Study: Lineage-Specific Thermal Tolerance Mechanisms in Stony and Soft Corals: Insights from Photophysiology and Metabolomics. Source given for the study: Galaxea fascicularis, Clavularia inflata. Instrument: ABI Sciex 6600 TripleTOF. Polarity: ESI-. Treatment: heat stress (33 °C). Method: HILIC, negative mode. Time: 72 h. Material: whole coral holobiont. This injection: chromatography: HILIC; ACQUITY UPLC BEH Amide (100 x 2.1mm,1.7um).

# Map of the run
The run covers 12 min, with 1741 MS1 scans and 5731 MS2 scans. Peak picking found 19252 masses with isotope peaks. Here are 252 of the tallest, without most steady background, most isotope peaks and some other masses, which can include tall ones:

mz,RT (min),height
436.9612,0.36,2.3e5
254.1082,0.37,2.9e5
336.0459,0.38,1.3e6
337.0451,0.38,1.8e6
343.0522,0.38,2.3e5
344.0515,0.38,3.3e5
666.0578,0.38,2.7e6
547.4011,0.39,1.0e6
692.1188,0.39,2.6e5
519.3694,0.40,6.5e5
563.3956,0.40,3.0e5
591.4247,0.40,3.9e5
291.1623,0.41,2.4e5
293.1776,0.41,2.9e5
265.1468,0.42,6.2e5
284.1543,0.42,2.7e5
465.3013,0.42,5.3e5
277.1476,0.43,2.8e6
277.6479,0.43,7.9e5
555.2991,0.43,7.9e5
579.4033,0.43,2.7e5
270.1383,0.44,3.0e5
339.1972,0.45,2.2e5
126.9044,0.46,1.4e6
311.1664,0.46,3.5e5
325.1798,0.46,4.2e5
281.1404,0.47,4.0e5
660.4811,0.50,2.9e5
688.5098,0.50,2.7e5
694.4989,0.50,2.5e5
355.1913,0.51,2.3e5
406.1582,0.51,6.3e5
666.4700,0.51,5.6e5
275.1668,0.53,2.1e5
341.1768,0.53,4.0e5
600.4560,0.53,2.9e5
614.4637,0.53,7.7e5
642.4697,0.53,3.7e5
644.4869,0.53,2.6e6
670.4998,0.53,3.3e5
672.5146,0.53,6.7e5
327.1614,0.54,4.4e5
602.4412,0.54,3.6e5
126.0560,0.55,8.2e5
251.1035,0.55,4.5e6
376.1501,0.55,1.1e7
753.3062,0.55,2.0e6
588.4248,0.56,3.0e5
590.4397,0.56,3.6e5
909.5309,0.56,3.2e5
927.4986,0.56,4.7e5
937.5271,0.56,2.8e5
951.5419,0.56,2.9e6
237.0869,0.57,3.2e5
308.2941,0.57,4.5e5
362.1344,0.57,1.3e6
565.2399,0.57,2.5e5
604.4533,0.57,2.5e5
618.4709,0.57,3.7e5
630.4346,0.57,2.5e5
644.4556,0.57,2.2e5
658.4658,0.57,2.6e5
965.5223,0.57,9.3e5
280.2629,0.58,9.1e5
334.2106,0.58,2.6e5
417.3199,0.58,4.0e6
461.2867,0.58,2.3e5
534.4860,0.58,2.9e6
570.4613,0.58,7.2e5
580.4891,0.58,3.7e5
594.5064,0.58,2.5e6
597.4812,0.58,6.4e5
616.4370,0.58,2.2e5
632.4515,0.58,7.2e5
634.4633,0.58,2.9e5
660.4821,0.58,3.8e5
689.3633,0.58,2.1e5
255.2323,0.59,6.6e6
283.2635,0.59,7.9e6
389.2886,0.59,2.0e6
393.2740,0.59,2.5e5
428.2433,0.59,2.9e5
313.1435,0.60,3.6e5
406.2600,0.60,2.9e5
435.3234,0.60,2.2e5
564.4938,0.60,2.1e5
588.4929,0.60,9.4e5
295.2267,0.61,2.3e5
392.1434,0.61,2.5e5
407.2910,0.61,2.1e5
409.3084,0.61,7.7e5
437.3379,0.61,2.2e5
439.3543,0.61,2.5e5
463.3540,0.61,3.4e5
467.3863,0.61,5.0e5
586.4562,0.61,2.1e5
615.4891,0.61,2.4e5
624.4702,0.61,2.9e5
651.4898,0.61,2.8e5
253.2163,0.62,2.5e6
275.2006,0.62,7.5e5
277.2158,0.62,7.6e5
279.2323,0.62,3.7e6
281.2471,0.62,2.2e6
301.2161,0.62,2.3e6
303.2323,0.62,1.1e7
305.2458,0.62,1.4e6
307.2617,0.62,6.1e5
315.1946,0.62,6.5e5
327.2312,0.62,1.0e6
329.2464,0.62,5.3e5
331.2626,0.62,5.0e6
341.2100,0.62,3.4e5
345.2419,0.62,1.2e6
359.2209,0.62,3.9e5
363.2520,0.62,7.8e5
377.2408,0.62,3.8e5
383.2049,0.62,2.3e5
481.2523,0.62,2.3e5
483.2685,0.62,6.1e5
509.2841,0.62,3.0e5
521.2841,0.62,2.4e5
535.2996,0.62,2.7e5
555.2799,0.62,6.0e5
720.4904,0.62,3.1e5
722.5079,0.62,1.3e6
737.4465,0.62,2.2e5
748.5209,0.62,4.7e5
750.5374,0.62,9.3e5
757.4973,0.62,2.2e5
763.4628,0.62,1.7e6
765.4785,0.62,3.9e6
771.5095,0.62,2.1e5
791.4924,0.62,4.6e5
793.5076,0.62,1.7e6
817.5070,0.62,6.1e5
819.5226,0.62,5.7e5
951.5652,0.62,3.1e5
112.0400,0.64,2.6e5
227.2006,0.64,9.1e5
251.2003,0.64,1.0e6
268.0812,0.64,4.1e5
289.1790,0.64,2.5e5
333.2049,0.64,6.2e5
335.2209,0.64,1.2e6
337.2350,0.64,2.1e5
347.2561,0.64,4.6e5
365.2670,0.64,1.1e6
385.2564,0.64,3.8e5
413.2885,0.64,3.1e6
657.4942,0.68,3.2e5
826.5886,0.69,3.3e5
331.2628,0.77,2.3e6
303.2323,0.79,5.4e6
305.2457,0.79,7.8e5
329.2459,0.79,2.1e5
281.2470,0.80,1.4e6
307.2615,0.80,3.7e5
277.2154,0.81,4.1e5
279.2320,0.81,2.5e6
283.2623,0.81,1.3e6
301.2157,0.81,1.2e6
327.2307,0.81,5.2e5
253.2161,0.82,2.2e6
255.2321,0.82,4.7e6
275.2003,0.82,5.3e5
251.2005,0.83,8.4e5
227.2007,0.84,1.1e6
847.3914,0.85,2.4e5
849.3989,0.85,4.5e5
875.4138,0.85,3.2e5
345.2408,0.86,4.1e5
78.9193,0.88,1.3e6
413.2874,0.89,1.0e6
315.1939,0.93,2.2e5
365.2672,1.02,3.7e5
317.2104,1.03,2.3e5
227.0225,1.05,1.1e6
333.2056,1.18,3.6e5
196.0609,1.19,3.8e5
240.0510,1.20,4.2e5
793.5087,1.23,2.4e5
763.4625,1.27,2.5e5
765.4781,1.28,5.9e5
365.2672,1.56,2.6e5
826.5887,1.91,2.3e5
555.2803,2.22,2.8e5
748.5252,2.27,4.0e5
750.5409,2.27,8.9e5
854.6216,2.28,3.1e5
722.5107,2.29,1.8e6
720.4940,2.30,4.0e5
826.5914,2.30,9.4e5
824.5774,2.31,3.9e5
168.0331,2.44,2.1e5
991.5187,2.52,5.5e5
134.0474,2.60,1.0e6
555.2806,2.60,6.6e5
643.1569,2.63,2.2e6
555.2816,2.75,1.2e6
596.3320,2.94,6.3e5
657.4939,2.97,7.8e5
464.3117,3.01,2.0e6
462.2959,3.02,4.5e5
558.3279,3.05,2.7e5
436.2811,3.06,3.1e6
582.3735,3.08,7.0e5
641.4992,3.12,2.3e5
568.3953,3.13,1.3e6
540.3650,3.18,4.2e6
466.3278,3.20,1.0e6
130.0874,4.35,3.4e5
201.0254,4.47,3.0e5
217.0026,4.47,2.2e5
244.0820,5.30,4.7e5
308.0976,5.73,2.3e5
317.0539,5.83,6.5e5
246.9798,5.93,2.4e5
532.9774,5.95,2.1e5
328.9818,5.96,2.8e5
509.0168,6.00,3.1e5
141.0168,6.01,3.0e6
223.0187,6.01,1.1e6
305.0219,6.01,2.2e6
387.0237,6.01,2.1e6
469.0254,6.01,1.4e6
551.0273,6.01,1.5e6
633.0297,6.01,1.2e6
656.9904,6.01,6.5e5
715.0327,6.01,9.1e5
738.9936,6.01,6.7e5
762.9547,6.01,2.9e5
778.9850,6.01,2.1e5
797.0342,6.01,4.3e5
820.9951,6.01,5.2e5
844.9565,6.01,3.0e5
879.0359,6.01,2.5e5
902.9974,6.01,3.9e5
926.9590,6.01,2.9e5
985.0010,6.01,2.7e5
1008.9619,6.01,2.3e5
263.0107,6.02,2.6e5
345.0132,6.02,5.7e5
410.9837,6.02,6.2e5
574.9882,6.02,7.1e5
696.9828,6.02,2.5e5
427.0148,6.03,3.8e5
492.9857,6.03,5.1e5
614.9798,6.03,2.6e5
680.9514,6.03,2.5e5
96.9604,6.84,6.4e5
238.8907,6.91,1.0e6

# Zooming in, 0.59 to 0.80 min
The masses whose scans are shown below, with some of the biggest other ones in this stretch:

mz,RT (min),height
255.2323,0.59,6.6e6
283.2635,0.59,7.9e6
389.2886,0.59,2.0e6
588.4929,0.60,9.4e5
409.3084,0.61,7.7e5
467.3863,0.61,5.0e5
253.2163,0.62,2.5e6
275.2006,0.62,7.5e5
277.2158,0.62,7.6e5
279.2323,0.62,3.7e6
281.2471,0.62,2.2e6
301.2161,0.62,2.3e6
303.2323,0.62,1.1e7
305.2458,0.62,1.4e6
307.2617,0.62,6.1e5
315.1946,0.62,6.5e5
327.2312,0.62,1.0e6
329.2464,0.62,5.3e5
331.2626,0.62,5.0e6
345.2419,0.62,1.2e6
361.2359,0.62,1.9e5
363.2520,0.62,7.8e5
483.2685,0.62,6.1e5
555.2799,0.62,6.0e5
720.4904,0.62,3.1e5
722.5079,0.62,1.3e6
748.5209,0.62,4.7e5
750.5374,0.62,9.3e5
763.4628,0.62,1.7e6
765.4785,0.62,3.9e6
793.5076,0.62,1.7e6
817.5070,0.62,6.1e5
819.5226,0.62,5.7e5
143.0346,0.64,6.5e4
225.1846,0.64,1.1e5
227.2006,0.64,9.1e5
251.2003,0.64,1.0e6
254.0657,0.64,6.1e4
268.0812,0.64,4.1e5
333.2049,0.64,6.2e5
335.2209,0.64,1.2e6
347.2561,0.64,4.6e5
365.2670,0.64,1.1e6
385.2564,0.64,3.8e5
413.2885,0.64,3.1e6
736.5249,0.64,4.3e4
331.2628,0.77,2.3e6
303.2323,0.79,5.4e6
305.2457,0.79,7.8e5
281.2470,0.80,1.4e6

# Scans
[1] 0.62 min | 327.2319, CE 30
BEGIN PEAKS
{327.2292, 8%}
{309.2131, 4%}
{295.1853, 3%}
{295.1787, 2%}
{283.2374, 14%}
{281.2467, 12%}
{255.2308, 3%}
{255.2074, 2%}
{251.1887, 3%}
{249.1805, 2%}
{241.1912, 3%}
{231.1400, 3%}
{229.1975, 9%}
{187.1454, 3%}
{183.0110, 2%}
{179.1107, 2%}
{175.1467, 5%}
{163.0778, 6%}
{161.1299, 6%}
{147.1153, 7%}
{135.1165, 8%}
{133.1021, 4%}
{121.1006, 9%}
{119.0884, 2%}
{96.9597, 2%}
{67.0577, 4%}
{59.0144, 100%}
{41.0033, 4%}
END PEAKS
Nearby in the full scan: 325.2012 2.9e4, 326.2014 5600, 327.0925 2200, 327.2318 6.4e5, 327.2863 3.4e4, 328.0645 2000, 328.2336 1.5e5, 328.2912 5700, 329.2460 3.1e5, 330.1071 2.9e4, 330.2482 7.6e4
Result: Lipid FA 22:6 (C22H32O2, [M-H]-); chains and positions are not fixed. Confidence 0.95.

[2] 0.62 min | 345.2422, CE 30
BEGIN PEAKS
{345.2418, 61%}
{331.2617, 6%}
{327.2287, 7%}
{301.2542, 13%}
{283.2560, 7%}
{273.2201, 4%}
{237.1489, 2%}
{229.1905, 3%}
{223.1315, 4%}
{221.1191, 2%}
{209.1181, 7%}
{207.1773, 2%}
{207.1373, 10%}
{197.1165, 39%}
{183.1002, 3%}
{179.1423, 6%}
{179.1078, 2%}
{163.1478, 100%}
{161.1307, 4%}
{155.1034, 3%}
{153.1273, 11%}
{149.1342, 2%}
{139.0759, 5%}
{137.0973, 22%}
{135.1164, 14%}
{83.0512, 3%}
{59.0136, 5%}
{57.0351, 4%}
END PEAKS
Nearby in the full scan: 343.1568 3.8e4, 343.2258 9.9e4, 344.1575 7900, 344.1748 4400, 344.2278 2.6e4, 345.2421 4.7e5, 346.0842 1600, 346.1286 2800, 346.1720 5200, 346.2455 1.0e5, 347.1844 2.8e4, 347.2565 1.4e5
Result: Composition C22H33O3-; not identified further. Confidence 1.00.

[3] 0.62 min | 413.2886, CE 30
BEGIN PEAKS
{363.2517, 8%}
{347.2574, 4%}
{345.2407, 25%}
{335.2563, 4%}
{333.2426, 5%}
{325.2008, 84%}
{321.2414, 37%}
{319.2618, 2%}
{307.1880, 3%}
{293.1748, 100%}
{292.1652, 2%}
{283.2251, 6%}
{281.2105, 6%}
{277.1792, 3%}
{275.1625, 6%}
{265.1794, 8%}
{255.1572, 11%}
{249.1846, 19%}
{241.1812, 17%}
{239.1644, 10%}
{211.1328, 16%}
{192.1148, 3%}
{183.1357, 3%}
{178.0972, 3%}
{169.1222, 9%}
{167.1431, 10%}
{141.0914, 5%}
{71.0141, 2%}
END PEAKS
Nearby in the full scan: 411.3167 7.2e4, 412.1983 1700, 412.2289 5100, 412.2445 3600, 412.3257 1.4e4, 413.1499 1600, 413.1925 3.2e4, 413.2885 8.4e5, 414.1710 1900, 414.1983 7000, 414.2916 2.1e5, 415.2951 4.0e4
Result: Best ion formula, uncertain: C23H41O6-. Confidence 0.59.

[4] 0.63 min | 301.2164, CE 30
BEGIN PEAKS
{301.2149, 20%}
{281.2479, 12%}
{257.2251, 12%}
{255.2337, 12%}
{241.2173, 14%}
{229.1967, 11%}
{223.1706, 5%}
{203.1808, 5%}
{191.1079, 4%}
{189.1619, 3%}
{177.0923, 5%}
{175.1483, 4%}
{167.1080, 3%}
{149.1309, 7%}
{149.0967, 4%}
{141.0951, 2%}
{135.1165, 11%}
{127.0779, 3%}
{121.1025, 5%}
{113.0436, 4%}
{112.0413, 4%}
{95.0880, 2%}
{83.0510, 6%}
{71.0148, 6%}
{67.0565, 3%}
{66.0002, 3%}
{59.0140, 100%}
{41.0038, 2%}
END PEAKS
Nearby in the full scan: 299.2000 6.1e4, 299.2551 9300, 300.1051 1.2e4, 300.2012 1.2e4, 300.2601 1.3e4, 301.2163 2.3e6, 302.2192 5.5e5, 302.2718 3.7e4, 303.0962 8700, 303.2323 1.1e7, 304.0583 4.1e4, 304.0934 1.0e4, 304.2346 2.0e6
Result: Composition C20H29O2-; not identified further. Confidence 1.00. Class: Fatty Acyls. Possibly formed in the source.

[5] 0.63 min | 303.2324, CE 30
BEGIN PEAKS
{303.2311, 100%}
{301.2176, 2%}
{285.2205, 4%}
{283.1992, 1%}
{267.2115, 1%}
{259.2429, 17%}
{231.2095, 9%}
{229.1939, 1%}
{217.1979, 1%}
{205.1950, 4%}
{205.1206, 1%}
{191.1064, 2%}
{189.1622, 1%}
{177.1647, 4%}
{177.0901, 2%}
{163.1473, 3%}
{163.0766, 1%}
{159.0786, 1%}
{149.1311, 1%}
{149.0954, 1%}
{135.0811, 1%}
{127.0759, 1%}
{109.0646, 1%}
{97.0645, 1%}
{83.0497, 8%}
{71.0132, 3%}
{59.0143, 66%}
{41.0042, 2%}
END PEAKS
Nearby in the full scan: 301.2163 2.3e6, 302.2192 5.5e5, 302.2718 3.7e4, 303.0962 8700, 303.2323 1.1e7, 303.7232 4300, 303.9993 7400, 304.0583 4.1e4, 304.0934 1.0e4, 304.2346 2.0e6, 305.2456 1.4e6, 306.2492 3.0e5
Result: [M-H]- of FA 20:4, C20H32O2; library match, given at the level the spectrum supports. Compound class: fatty acid.

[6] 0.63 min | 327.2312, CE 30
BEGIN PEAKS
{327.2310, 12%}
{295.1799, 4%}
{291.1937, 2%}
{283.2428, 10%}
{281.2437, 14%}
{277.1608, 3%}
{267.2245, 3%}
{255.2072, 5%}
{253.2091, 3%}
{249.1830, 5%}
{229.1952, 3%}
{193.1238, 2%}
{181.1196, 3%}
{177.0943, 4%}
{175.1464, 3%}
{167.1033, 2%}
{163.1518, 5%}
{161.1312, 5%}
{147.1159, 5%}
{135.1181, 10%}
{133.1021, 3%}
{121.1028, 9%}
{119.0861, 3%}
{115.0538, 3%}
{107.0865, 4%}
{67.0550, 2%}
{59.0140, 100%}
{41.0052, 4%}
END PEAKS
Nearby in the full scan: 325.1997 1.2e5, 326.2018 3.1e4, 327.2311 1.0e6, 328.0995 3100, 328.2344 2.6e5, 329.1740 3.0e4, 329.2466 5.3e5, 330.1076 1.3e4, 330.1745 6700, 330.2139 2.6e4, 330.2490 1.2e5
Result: Lipid FA 22:6 (C22H32O2, [M-H]-); chains and positions are not fixed. Confidence 0.94.

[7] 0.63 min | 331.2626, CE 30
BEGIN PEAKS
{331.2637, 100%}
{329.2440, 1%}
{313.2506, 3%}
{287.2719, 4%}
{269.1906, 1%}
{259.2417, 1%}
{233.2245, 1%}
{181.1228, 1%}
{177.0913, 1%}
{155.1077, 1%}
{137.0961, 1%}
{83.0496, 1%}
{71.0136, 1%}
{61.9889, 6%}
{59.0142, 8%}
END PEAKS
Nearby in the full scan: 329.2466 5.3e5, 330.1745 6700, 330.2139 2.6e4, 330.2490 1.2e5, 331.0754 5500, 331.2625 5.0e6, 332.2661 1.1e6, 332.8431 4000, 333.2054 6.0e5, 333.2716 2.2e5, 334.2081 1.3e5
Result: Composition C22H35O2-; not identified further. Confidence 1.00.

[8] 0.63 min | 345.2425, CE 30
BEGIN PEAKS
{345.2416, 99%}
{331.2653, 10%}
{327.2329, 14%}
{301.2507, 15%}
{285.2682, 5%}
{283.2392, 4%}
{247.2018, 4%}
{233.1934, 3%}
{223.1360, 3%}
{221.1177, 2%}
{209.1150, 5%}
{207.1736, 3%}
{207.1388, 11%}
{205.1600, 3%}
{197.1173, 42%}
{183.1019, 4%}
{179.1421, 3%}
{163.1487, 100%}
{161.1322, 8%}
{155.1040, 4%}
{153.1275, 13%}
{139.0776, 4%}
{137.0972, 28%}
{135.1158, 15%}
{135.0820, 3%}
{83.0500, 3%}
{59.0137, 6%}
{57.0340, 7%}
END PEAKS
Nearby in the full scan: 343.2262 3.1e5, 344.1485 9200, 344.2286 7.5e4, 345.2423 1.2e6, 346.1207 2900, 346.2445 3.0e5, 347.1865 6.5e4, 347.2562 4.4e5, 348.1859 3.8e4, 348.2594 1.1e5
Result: Appears at about the same time as scan 3, whose fragments include this mass, so it may be a piece formed before the scan. Without that clue: Composition C22H33O3-; not identified further. Confidence 1.00.

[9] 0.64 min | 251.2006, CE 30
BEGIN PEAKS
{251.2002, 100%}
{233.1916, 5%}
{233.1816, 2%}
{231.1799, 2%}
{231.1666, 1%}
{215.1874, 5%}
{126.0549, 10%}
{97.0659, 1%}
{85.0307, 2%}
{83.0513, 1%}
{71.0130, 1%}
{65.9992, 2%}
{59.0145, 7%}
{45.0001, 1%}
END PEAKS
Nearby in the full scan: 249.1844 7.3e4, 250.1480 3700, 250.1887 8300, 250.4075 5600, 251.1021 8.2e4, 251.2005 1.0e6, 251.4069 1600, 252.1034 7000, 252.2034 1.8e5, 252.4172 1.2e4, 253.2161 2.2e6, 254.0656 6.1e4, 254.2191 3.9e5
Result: Composition C16H27O2-; not identified further.

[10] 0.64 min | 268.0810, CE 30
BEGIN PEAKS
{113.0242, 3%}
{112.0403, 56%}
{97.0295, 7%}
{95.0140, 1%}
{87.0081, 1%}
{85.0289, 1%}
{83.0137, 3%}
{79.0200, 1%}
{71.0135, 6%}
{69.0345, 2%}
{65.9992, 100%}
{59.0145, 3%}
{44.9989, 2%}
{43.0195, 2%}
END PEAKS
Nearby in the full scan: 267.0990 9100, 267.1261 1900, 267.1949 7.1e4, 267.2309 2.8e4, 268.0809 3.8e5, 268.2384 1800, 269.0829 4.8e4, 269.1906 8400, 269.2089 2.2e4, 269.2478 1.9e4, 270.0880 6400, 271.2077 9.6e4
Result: Best ion formula, uncertain: C12H14NO6-. This ion alone may not settle the call. Confidence 0.68.

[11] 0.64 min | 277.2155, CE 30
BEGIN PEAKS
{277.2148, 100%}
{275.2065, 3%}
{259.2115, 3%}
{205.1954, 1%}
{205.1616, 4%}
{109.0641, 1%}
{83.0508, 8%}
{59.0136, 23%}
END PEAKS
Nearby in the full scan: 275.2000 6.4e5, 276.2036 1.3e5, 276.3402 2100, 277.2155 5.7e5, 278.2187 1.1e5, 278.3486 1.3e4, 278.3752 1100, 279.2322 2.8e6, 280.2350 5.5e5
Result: Composition C18H29O2-; not identified further. This ion alone may not settle the call. Confidence 0.93.

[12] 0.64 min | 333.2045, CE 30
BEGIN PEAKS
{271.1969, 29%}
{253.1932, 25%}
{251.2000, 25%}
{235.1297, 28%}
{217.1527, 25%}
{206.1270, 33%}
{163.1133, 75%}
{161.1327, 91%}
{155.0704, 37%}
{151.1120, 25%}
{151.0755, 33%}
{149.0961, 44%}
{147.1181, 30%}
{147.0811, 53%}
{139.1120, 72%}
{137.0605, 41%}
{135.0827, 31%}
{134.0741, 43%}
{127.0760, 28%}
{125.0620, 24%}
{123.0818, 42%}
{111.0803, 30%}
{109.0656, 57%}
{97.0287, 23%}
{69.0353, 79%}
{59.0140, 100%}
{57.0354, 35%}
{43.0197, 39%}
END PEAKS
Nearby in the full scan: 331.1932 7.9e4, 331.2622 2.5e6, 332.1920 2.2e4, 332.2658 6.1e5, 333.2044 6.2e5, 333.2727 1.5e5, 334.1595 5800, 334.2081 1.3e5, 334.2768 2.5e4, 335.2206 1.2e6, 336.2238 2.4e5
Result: Ion C20H29O4-, likely [M-H]- of C20H30O4; structure open. Confidence 0.95.

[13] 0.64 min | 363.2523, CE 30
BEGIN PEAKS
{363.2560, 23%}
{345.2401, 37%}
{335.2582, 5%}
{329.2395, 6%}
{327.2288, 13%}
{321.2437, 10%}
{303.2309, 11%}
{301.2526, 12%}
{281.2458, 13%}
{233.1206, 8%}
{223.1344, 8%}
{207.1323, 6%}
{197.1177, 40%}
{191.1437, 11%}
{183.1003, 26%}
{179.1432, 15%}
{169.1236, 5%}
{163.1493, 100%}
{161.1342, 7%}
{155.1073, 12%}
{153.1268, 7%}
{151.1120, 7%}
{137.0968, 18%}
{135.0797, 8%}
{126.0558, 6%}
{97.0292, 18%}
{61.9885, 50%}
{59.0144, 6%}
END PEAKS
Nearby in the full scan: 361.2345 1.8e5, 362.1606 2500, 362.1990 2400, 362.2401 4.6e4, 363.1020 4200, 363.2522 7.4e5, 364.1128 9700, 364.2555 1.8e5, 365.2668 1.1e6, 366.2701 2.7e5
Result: Composition C22H35O4-; not identified further. Confidence 1.00.

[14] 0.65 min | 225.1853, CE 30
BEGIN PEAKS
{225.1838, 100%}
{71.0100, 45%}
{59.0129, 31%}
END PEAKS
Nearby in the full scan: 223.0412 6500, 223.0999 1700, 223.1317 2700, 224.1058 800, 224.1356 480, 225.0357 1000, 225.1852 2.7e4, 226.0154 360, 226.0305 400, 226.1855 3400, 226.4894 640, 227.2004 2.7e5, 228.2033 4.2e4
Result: Best ion formula, uncertain: C14H25O2-. This scan alone may not settle the call.

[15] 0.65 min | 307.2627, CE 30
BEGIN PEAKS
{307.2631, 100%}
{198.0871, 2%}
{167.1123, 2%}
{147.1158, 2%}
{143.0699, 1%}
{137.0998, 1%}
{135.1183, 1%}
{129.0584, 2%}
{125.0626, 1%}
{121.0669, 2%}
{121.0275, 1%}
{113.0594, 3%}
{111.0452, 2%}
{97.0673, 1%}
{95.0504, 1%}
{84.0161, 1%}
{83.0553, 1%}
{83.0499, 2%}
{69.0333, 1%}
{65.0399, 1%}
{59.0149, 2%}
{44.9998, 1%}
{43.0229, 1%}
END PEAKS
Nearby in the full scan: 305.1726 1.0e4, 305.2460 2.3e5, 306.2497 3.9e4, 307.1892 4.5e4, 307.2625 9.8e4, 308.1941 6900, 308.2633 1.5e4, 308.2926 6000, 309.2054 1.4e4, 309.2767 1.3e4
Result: Best ion formula, uncertain: C20H35O2-.

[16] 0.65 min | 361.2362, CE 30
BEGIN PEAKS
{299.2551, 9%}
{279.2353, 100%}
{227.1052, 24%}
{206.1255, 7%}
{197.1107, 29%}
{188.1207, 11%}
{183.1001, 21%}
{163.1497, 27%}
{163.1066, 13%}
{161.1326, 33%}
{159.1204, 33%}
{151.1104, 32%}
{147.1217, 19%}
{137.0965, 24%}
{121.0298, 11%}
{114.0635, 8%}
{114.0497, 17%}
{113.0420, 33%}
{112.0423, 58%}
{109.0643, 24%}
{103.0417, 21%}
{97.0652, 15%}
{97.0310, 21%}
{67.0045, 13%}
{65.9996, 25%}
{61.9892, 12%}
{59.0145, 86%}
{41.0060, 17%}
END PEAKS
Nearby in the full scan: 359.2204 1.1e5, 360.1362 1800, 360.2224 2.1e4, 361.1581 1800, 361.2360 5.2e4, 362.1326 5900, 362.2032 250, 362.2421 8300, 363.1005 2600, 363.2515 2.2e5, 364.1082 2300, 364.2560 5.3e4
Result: Best ion formula, uncertain: C22H33O4-.

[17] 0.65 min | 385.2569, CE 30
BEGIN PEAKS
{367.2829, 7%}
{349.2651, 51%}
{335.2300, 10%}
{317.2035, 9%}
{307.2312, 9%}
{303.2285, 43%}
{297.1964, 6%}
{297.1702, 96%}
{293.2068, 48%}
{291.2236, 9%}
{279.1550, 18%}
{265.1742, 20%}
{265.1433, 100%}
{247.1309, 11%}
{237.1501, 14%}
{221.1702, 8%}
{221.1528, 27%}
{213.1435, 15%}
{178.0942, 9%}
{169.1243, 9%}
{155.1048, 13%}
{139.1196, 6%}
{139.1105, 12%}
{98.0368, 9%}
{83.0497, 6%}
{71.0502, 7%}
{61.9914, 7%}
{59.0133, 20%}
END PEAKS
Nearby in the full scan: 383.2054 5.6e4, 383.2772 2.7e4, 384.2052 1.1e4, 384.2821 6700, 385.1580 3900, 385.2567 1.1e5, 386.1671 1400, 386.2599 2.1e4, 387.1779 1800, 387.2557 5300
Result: Small ions: 169.1243 C10H17O2-, 59.0133 C2H3O2-.

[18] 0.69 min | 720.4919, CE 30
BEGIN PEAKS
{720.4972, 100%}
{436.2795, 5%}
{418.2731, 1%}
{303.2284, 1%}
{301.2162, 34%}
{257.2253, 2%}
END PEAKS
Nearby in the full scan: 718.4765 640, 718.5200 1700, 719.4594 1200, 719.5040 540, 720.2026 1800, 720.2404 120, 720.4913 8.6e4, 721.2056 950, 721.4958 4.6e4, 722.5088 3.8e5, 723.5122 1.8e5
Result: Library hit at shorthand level: PE O-36:6 | C41H72NO7P | [M-H]-.

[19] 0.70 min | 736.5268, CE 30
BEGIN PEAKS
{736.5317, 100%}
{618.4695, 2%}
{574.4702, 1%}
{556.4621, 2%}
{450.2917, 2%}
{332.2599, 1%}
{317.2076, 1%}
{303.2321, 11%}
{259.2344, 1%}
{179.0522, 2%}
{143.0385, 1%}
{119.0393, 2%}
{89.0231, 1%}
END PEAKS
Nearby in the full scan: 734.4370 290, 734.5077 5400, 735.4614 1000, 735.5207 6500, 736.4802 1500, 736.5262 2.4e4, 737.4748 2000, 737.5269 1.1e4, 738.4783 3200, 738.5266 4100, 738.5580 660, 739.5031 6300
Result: Best ion formula, uncertain: C42H75NO7P-.

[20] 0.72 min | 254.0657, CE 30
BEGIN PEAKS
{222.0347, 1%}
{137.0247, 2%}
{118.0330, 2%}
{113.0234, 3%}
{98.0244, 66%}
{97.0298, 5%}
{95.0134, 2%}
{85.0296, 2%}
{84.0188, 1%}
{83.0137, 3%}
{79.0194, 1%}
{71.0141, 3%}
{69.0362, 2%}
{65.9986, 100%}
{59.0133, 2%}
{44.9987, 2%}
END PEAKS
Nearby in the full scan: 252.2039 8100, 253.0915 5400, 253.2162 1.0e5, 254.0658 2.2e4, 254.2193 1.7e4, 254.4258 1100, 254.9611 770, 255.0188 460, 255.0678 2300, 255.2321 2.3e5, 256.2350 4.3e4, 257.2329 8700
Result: Ion C11H12NO6-, likely [M-H]- of C11H13NO6; structure open. Confidence 0.73.

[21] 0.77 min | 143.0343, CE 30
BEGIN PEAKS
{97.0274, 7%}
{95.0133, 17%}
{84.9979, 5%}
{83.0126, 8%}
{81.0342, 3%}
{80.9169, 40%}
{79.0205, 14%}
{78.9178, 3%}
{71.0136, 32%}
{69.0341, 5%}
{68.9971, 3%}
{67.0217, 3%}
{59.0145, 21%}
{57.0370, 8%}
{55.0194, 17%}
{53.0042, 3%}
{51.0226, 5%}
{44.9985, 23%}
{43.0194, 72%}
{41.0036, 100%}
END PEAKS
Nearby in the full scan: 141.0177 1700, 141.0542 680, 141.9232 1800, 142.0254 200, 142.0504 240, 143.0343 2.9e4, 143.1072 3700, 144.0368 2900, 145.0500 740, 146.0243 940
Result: Composition C6H7O4-; not identified further. Confidence 1.00.

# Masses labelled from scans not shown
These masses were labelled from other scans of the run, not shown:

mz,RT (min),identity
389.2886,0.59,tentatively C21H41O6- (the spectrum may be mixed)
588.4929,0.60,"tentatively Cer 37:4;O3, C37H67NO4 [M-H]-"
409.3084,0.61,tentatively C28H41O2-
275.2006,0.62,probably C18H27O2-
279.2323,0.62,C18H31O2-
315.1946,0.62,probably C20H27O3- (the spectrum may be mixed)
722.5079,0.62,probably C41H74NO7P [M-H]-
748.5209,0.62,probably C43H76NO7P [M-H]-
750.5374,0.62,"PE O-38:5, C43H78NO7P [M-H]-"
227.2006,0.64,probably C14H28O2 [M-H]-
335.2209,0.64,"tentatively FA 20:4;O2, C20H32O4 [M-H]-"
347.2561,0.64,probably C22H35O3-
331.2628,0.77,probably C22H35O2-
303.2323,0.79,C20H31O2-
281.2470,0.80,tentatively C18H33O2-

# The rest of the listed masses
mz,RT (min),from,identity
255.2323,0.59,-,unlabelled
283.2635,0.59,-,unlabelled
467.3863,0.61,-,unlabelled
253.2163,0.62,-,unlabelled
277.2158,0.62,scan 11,probably C18H29O2-
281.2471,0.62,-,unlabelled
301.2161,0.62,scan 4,C20H29O2-
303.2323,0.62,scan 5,"putatively FA 20:4, C20H32O2 [M-H]-"
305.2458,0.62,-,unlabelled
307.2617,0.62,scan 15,tentatively C20H35O2-
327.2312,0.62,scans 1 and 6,"FA 22:6, C22H32O2 [M-H]-"
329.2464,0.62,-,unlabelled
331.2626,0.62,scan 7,C22H35O2-
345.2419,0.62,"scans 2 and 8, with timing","C22H33O3-, probably an in-source fragment of the molecule that gives 413.2885 (tentatively C23H41O6-)"
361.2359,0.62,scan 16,tentatively C22H33O4-
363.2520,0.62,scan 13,C22H35O4-
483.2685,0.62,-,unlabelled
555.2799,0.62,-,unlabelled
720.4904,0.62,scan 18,"putatively PE O-36:6, C41H72NO7P [M-H]-"
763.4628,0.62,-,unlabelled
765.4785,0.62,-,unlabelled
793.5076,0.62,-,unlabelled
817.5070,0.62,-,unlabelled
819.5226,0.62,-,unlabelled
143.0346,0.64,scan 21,C6H7O4-
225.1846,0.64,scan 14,tentatively C14H25O2-
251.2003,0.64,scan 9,probably C16H27O2-
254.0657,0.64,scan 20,probably C11H13NO6 [M-H]-
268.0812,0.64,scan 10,tentatively C12H14NO6-
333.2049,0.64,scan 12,probably C20H30O4 [M-H]-
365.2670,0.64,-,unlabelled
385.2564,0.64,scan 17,unlabelled
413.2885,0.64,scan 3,tentatively C23H41O6-
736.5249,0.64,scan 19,tentatively C42H75NO7P-
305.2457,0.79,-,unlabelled